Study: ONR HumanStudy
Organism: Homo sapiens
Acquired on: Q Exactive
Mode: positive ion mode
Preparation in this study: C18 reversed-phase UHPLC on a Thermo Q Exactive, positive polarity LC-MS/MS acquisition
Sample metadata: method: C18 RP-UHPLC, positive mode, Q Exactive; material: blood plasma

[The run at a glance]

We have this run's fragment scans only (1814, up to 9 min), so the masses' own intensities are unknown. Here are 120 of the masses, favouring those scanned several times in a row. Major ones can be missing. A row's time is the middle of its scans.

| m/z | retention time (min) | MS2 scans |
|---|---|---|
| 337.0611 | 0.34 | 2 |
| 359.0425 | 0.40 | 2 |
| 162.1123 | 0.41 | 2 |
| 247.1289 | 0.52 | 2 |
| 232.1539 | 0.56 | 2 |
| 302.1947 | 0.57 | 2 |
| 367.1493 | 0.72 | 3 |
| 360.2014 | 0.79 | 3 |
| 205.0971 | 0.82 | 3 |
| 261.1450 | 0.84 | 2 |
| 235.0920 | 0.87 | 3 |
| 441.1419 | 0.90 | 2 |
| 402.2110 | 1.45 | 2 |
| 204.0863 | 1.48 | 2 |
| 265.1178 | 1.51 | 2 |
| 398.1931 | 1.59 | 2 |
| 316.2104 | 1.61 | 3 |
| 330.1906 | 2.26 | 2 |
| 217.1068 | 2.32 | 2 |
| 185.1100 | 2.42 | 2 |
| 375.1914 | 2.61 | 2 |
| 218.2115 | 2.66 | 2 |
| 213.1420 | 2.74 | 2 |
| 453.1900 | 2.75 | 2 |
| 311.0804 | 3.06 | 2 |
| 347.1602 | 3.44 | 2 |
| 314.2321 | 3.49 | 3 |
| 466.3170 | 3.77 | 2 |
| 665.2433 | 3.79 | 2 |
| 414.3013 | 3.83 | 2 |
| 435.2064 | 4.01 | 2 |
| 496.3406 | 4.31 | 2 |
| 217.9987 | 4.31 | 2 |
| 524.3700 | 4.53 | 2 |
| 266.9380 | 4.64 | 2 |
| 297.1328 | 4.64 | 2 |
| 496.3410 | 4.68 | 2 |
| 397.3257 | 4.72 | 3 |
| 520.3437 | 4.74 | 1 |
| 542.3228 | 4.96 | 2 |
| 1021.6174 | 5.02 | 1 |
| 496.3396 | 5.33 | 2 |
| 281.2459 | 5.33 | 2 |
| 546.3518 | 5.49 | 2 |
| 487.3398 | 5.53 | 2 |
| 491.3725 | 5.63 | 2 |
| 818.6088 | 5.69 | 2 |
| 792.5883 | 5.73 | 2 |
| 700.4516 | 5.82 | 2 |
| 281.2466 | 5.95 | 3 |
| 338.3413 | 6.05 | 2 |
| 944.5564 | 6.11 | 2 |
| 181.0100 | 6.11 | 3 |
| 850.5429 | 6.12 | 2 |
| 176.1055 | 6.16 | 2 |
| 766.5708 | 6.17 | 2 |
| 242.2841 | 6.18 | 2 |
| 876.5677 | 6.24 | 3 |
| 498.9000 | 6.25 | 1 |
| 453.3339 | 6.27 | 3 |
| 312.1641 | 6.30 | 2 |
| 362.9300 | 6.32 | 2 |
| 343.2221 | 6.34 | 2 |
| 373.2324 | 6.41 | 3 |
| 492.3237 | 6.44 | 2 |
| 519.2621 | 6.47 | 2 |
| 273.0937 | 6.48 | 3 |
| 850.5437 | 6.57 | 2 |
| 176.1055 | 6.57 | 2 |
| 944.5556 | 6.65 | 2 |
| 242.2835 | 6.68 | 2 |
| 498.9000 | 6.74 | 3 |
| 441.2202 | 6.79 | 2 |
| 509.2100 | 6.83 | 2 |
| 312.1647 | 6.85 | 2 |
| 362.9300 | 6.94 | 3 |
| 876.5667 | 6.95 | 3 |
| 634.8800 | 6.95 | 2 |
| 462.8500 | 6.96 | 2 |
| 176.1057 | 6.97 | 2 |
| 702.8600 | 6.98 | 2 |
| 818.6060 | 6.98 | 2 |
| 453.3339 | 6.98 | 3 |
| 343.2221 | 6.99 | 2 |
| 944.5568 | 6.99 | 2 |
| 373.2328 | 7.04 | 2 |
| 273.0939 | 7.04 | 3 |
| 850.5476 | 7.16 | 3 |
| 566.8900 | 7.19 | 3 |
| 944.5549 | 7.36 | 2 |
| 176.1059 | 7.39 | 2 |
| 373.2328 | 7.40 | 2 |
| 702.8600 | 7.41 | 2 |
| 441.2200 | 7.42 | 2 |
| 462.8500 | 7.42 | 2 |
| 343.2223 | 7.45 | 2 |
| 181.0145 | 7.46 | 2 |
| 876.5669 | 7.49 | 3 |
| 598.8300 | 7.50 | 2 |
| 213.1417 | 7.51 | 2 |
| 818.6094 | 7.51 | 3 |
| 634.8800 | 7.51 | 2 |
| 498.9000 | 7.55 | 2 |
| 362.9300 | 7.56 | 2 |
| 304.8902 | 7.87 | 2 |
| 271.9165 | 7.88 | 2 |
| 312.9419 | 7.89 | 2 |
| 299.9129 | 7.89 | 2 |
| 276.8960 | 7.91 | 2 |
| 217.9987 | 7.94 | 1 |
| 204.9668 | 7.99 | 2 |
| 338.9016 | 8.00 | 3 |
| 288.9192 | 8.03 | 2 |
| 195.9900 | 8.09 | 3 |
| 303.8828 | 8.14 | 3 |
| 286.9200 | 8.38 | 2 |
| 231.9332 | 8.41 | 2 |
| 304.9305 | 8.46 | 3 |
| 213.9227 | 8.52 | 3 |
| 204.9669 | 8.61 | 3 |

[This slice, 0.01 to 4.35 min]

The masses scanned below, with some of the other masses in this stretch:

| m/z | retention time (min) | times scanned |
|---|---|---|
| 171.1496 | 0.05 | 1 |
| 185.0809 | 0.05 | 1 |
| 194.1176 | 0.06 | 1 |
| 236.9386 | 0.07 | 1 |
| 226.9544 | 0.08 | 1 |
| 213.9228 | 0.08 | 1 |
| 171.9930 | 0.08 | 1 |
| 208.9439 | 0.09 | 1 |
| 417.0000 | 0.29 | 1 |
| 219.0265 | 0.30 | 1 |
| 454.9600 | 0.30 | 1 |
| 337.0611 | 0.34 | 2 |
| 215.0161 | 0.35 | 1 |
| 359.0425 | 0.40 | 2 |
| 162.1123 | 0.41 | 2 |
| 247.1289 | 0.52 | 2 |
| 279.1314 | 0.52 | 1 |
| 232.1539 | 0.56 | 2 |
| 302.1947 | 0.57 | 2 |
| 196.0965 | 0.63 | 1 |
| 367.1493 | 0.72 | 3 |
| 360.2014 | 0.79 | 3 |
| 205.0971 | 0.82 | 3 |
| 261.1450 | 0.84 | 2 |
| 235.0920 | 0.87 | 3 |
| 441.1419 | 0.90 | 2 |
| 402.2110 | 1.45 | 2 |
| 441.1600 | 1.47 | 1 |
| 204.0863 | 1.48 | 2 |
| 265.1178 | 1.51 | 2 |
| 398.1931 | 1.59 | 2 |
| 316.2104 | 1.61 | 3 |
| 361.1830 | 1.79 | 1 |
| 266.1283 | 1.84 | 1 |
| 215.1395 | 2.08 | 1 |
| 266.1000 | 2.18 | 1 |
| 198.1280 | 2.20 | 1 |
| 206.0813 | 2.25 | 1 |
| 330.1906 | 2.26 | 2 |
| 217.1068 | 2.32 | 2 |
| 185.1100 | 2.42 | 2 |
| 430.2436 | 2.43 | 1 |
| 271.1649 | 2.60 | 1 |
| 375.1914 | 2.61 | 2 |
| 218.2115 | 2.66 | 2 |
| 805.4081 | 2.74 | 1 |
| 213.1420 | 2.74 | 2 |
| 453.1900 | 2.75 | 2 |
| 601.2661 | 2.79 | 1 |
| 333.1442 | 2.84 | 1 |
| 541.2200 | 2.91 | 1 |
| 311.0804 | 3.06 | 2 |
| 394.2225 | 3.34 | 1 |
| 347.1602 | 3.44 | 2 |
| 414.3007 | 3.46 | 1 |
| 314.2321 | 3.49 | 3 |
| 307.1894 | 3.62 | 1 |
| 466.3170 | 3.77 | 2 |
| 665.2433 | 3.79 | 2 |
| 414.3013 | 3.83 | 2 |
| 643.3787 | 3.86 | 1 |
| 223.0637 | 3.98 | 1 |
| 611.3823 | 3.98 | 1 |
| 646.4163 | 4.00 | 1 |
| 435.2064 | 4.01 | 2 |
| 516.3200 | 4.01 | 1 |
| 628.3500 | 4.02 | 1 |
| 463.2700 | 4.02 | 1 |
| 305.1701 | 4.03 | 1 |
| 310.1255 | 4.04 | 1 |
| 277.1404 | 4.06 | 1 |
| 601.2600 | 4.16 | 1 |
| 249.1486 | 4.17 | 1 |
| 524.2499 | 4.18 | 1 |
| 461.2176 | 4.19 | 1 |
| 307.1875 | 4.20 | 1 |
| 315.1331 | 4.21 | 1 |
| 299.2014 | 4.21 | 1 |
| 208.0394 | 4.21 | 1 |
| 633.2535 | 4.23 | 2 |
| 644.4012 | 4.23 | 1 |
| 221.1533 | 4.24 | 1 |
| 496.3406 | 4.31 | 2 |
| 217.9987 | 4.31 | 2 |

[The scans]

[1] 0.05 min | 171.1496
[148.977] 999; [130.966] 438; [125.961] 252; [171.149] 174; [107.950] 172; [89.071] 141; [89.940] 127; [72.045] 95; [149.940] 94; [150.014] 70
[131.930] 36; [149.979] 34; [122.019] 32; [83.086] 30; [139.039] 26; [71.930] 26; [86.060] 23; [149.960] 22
Ion formula probably C9H19N2O+. A better scan would help confirm this. Some main peaks are unassigned, so the spectrum may be mixed.

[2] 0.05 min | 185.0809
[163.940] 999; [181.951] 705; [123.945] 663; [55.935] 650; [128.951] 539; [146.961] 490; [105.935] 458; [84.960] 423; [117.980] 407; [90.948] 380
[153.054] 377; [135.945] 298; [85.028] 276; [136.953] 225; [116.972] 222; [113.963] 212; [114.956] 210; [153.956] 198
Reads as inorganic or metal-containing ion.

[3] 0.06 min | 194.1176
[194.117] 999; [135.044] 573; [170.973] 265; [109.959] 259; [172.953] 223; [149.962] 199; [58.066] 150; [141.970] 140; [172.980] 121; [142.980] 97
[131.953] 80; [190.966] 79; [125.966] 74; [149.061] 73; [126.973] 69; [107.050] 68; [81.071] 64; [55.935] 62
Ion formula probably C11H16NO2+.

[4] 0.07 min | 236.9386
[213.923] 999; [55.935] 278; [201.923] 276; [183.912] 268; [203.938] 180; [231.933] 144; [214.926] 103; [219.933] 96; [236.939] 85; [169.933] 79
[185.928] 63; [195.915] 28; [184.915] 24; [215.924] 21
Reads as inorganic or metal-containing ion.

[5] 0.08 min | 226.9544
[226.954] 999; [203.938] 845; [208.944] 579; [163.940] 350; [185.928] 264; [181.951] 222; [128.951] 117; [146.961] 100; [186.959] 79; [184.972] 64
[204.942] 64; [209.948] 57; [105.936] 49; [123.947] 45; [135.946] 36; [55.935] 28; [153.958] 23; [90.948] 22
Reads as salt cluster ion.

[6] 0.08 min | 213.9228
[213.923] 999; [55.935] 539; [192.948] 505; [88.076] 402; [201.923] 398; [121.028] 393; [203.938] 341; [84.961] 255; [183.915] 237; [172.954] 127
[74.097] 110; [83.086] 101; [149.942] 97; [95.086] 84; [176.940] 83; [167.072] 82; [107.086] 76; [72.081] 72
Reads as inorganic or metal-containing ion. A better scan would help confirm this.

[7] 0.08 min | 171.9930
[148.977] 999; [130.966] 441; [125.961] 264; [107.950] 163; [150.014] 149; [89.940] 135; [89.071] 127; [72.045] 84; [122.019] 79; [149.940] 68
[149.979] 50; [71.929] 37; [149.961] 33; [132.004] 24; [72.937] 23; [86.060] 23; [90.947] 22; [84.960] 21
Reads as inorganic or metal-containing ion.

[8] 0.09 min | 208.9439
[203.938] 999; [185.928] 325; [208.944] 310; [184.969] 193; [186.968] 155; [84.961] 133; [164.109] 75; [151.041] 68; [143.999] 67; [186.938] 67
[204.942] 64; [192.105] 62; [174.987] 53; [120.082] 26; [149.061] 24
Reads as inorganic or metal-containing ion.

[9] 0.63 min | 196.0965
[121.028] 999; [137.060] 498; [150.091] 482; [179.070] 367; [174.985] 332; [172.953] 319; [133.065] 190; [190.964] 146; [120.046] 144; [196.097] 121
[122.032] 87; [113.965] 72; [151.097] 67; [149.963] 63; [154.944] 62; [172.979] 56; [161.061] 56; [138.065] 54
Likely formula C10H13NO3 ([M+H]+, ion C10H14NO3+).
Peak formulas, by exact mass:
- 121.028 C7H5O2+ (C3H9NO lost)
- 133.065 C9H9O+ (CH5NO2 lost)
- 137.060 C8H9O2+ (C2H5NO lost)
- 150.091 C9H12NO+ (CH2O2 lost)
- 179.070 C10H11O3+ (NH3 lost)
- 196.097 C10H14NO3+ precursor

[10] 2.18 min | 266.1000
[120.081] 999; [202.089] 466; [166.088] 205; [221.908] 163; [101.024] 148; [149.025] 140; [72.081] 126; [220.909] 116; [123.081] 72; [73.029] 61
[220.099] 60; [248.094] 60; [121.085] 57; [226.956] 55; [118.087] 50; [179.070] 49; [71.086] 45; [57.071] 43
[M+H]+ of C13H15NO5; best candidate, uncertain: N-succinyl-phenylalanine, O=C(O)CCC(=O)NC(Cc1ccccc1)C(=O)O. Class: Carboxylic acids and derivatives.
Peak formulas, by exact mass:
- 57.071 C4H9+
- 71.086 C5H11+
- 72.081 C4H10N+
- 73.029 C3H5O2+
- 101.024 C4H5O3+
- 118.087 C5H12NO2+
- 120.081 C8H10N+
- 123.081 C8H11O+
- 179.070 C10H11O3+ (C3H5NO2 lost)
Ranked candidates for C13H15NO5 [M+H]+:
- 0.61 N-succinyl-phenylalanine, O=C(O)CCC(=O)NC(Cc1ccccc1)C(=O)O
- 0.39 other

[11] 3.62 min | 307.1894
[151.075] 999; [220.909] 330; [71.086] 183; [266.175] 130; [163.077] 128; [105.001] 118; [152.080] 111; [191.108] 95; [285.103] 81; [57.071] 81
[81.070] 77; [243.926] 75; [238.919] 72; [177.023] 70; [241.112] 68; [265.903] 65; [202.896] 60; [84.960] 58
Ion formula probably C18H27O4+.
Peak formulas, by exact mass:
- 57.071 C4H9+
- 71.086 C5H11+
- 81.070 C6H9+
- 151.075 C9H11O2+
Ranked candidates for C18H26O4 [M+H]+:
- 0.29 5'-Carboxy-gamma-chromanol, Cc1c(O)cc2c(c1C)OC(C)(CCCC(C)C(=O)O)CC2
- 0.71 other

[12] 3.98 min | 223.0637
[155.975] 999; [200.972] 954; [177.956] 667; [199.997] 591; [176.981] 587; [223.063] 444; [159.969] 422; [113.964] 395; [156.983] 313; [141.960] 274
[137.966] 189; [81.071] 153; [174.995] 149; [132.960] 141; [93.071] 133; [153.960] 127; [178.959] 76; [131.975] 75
Reads as inorganic or metal-containing ion. A better scan would help confirm this.

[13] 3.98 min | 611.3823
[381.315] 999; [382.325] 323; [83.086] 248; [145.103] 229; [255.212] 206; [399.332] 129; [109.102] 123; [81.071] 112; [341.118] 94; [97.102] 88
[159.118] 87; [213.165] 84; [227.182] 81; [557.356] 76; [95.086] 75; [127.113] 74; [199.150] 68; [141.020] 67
Ion formula probably C33H55O10+. Class: Steroids and steroid derivatives. A better scan would help confirm this.
Peak formulas, by exact mass:
- 81.071 C6H9+
- 83.086 C6H11+
- 95.086 C7H11+
- 97.102 C7H13+
- 381.315 C27H41O+
- 382.325 C27H42O+•

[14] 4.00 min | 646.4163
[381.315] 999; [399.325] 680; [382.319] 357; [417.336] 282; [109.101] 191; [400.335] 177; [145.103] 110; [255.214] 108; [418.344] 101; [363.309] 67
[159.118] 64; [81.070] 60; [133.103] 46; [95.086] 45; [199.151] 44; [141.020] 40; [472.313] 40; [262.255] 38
Likely formula C33H56O11 ([M+NH4]+, ion C33H60NO11+).

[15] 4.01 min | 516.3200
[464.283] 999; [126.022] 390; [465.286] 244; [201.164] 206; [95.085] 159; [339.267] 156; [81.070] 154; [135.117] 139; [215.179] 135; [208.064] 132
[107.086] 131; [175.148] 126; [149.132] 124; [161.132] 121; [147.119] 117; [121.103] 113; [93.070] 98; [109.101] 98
Fragments with one fitting formula: 161.132 C12H17+, 149.132 C11H17+, 135.117 C10H15+, 109.101 C8H13+, 107.086 C8H11+, 95.085 C7H11+, 93.070 C7H9+, 81.070 C6H9+. Formula: undetermined. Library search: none.

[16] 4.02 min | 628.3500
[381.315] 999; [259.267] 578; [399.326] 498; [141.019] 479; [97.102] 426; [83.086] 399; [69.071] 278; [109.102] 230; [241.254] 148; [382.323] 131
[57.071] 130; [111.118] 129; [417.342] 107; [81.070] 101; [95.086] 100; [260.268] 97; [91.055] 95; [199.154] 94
Fragments with one fitting formula: 111.118 C8H15+, 109.102 C8H13+, 95.086 C7H11+, 91.055 C7H7+, 83.086 C6H11+, 81.070 C6H9+, 69.071 C5H9+, 57.071 C4H9+. Formula: undetermined. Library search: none.

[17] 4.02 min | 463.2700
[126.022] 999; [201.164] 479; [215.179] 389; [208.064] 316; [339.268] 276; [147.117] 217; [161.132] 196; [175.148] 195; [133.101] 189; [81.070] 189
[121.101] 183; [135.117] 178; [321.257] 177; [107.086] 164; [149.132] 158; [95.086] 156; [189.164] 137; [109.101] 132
Fragments with one fitting formula: 161.132 C12H17+, 149.132 C11H17+, 147.117 C11H15+, 135.117 C10H15+, 133.101 C10H13+, 121.101 C9H13+, 109.101 C8H13+, 107.086 C8H11+, 95.086 C7H11+, 81.070 C6H9+. Tentative formulas, best first: C27H35N4O3+ 0.20. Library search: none.

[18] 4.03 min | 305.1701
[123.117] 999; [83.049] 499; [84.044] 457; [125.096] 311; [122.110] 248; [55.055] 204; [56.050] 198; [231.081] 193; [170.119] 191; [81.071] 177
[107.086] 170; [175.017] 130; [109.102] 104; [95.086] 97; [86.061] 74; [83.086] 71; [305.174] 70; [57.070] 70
Fragments with one fitting formula: 123.117 C9H15+, 109.102 C8H13+, 107.086 C8H11+, 95.086 C7H11+, 86.061 C4H8NO+, 84.044 C4H6NO+, 83.086 C6H11+, 81.071 C6H9+, 57.070 C4H9+, 56.050 C3H6N+, 55.055 C4H7+. Often a marker: 84.044 (glutamate or glutamine fragment); isomers are possible. Tentative formulas, best first: C13H25N2O6+ 0.39. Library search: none.

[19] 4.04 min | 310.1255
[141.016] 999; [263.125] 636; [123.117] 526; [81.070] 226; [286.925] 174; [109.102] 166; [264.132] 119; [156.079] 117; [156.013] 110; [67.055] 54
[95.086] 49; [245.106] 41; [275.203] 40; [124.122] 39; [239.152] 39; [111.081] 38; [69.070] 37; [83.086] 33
Ion formula probably C13H21NNaO6+.
Peak formulas, by exact mass:
- 67.055 C5H7+
- 81.070 C6H9+
- 95.086 C7H11+
- 109.102 C8H13+
- 123.117 C9H15+
- 141.016 C4H6NaO4+
- 156.079 C9H11NNa+

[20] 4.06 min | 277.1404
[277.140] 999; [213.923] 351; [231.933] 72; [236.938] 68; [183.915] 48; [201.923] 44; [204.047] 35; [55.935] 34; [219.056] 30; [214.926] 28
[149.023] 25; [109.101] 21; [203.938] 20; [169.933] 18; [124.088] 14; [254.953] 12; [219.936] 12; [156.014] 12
Ion formula probably C14H22NaO4+. This ion alone may not settle the call.

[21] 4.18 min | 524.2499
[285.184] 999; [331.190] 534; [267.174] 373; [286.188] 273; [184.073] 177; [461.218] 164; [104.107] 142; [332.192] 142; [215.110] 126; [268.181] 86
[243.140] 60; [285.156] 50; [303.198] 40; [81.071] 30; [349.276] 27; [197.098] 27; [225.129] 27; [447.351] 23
Likely formula C26H34O10 ([M+NH4]+, ion C26H38NO10+). Class: Prenol lipids.
Peak formulas, by exact mass:
- 267.174 C19H23O+
- 285.156 C11H25O8+
- 285.184 C19H25O2+
- 331.190 C20H27O4+
- 461.218 C25H33O8+ (CH5NO2 lost)

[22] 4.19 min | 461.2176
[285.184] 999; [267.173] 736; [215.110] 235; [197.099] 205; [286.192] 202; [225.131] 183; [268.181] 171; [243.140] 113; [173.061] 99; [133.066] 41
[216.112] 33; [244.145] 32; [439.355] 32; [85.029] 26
Likely formula C25H32O8 ([M+H]+, ion C25H33O8+).
Peak formulas, by exact mass:
- 267.173 C19H23O+
- 268.181 C19H24O+•
- 285.184 C19H25O2+
- 286.192 C19H26O2+•

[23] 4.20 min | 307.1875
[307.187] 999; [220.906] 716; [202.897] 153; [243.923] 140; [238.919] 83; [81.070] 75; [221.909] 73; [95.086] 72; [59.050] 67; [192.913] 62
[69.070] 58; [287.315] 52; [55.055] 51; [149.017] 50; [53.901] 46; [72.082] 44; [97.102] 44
Fragments with one fitting formula: 97.102 C7H13+, 95.086 C7H11+, 81.070 C6H9+, 72.082 C4H10N+, 69.070 C5H9+, 59.050 C3H7O+, 55.055 C4H7+. Formula: undetermined. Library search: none.

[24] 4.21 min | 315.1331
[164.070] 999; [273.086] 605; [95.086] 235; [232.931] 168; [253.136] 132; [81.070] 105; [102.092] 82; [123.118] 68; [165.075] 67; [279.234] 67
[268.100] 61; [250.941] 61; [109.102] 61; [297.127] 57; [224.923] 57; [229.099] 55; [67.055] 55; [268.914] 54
Likely formula C17H18N2O4 ([M+H]+, ion C17H19N2O4+). A better scan would help confirm this.
Peak formulas, by exact mass:
- 67.055 C5H7+
- 81.070 C6H9+
- 95.086 C7H11+
- 102.092 C5H12NO+
- 164.070 C9H10NO2+
- 273.086 C14H13N2O4+ (C3H6 lost)

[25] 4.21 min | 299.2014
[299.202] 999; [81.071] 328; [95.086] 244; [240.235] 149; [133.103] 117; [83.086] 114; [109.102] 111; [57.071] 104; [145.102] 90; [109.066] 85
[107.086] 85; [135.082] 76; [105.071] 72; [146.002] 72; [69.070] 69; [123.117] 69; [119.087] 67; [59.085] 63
Ion formula probably C20H27O2+.
Peak formulas, by exact mass:
- 57.071 C4H9+
- 59.085 C4H11+
- 69.070 C5H9+
- 81.071 C6H9+
- 83.086 C6H11+
- 95.086 C7H11+
- 105.071 C8H9+
- 107.086 C8H11+
- 109.066 C7H9O+
- 123.117 C9H15+
- 145.102 C11H13+
- 299.202 C20H27O2+ precursor

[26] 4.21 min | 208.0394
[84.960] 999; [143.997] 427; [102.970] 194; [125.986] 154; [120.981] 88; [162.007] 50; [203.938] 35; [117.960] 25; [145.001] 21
Likely calcium adduct ion: CaC7H10N3O2+.

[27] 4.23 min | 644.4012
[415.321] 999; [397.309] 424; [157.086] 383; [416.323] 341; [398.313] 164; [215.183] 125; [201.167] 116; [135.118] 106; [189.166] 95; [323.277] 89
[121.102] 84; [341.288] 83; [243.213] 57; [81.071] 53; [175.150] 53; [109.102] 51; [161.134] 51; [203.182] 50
Ion formula probably C33H58NO11+. This ion alone may not settle the call.
Peak formulas, by exact mass:
- 81.071 C6H9+
- 109.102 C8H13+
- 121.102 C9H13+
- 157.086 C8H13O3+
- 415.321 C27H43O3+

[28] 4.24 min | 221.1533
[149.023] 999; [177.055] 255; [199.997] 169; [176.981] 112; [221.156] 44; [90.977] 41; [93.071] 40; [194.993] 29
Ion formula C14H21O2+; adduct and structure open. A better scan would help confirm this. Some main peaks are unassigned, so the spectrum may be mixed.

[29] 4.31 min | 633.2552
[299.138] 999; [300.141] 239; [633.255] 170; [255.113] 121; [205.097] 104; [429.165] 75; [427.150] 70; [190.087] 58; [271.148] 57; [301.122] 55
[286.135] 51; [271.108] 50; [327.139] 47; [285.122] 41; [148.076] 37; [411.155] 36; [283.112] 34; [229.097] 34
Ion formula probably C33H37N4O9+.
Peak formulas, by exact mass:
- 190.087 C11H12NO2+
- 205.097 C11H13N2O2+
- 255.113 C15H15N2O2+
- 271.108 C15H15N2O3+
- 285.122 C16H17N2O3+
- 286.135 C19H16N3+
- 299.138 C17H19N2O3+
- 301.122 C21H17O2+
- 427.150 C22H23N2O7+
- 429.165 C22H25N2O7+
- 633.255 C33H37N4O9+ precursor

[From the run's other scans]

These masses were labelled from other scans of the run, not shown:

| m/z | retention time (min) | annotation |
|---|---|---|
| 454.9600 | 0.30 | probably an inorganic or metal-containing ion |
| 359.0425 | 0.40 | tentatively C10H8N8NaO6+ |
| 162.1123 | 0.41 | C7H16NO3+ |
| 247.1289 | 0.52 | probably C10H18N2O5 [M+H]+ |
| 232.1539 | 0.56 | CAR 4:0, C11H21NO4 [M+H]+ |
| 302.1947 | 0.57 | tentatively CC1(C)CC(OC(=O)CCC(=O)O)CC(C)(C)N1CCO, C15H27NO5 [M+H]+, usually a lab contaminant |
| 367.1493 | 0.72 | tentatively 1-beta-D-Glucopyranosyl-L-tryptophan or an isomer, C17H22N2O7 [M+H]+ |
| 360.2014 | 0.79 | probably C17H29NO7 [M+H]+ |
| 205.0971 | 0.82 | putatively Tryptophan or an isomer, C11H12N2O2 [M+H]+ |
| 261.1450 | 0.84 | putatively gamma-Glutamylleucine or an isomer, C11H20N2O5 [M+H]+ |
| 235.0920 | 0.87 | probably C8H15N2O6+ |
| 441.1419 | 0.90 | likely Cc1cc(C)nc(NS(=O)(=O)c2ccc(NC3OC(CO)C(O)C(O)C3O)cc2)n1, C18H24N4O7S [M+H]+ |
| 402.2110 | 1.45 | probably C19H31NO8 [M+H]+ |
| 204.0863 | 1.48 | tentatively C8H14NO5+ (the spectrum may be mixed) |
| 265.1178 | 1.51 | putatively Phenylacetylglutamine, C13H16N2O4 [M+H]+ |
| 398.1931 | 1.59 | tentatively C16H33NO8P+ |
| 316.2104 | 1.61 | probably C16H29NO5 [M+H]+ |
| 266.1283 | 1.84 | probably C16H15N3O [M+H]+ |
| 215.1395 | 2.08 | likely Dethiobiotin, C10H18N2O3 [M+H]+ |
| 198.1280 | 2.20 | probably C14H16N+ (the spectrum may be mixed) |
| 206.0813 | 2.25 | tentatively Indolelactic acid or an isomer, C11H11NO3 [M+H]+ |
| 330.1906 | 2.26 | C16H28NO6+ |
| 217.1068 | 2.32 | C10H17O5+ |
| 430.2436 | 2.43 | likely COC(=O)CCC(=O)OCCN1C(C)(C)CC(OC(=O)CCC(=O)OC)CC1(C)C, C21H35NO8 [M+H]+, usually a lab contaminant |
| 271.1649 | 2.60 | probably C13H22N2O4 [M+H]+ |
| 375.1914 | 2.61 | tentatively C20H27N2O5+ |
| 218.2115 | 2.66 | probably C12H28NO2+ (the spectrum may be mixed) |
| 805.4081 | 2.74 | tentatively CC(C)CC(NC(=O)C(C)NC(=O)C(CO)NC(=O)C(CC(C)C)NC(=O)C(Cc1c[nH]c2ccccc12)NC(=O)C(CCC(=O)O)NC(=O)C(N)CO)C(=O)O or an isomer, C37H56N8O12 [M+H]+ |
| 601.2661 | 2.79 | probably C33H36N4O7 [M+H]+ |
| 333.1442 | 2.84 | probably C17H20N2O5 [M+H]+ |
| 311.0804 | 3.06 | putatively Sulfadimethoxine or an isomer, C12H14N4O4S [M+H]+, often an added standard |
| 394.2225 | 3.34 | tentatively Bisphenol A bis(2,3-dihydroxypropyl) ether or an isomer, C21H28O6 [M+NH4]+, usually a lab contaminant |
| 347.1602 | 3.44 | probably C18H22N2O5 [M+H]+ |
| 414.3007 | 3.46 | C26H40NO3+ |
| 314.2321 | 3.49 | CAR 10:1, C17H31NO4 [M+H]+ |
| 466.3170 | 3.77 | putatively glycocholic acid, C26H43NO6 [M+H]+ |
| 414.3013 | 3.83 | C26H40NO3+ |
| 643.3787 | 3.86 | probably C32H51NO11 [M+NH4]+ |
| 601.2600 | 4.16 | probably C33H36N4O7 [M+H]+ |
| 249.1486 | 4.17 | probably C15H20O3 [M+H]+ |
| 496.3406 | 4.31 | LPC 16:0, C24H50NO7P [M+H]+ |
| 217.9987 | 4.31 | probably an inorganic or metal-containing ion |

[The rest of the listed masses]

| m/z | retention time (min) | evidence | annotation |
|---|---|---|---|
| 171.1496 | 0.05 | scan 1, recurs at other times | tentatively C9H19N2O+ (the spectrum may be mixed) (perhaps background, or a peak's tail) |
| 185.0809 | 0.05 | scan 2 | probably an inorganic or metal-containing ion |
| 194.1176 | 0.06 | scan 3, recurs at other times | tentatively C11H16NO2+ (perhaps background, or a peak's tail) |
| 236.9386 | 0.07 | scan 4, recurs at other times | probably an inorganic or metal-containing ion (perhaps background, or a peak's tail) |
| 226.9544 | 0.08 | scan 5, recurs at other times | probably a salt cluster ion (perhaps background, or a peak's tail) |
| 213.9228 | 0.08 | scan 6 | probably an inorganic or metal-containing ion |
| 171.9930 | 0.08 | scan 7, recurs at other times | probably an inorganic or metal-containing ion (perhaps background, or a peak's tail) |
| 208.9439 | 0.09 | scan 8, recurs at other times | probably an inorganic or metal-containing ion (perhaps background, or a peak's tail) |
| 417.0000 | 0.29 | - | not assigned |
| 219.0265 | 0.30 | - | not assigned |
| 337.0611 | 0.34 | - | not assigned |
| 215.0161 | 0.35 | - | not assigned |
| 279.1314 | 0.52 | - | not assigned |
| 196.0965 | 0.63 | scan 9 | probably C10H13NO3 [M+H]+ |
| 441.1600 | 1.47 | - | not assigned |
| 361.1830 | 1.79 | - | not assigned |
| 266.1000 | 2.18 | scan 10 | tentatively N-succinyl-phenylalanine, C13H15NO5 [M+H]+ |
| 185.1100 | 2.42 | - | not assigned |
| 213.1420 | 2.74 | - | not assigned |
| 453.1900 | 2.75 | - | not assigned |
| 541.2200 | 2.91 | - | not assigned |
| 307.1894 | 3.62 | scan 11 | tentatively C18H27O4+ |
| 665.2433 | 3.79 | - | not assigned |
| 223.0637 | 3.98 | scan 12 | probably an inorganic or metal-containing ion |
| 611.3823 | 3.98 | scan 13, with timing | probably [M+H-H2O]+ of the molecule that gives 646.4163 (C33H56O11) |
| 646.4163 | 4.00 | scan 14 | probably C33H56O11 [M+NH4]+ |
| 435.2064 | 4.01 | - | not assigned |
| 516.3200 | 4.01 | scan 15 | not assigned |
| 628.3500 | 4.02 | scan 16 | not assigned |
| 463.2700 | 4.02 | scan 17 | not assigned |
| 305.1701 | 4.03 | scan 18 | not assigned |
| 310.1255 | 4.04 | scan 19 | tentatively C13H21NNaO6+ |
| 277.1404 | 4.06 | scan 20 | tentatively C14H22NaO4+ |
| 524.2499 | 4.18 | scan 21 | probably C26H34O10 [M+NH4]+ |
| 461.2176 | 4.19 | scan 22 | probably C25H32O8 [M+H]+ |
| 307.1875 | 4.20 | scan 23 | not assigned |
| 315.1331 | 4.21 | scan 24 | probably C17H18N2O4 [M+H]+ |
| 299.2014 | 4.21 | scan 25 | tentatively C20H27O2+ |
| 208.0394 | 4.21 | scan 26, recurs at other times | probably a calcium adduct ion (perhaps background, or a peak's tail) |
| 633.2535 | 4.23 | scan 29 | tentatively C33H37N4O9+ |
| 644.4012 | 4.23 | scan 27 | tentatively C33H58NO11+ |
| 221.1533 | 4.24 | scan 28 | probably C14H21O2+ (the spectrum may be mixed) |

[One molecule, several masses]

- At 4.00 min, 2 masses probably come from one molecule, C33H56O11: 646.4163 [M+NH4]+ and 611.3823 [M+H-H2O]+.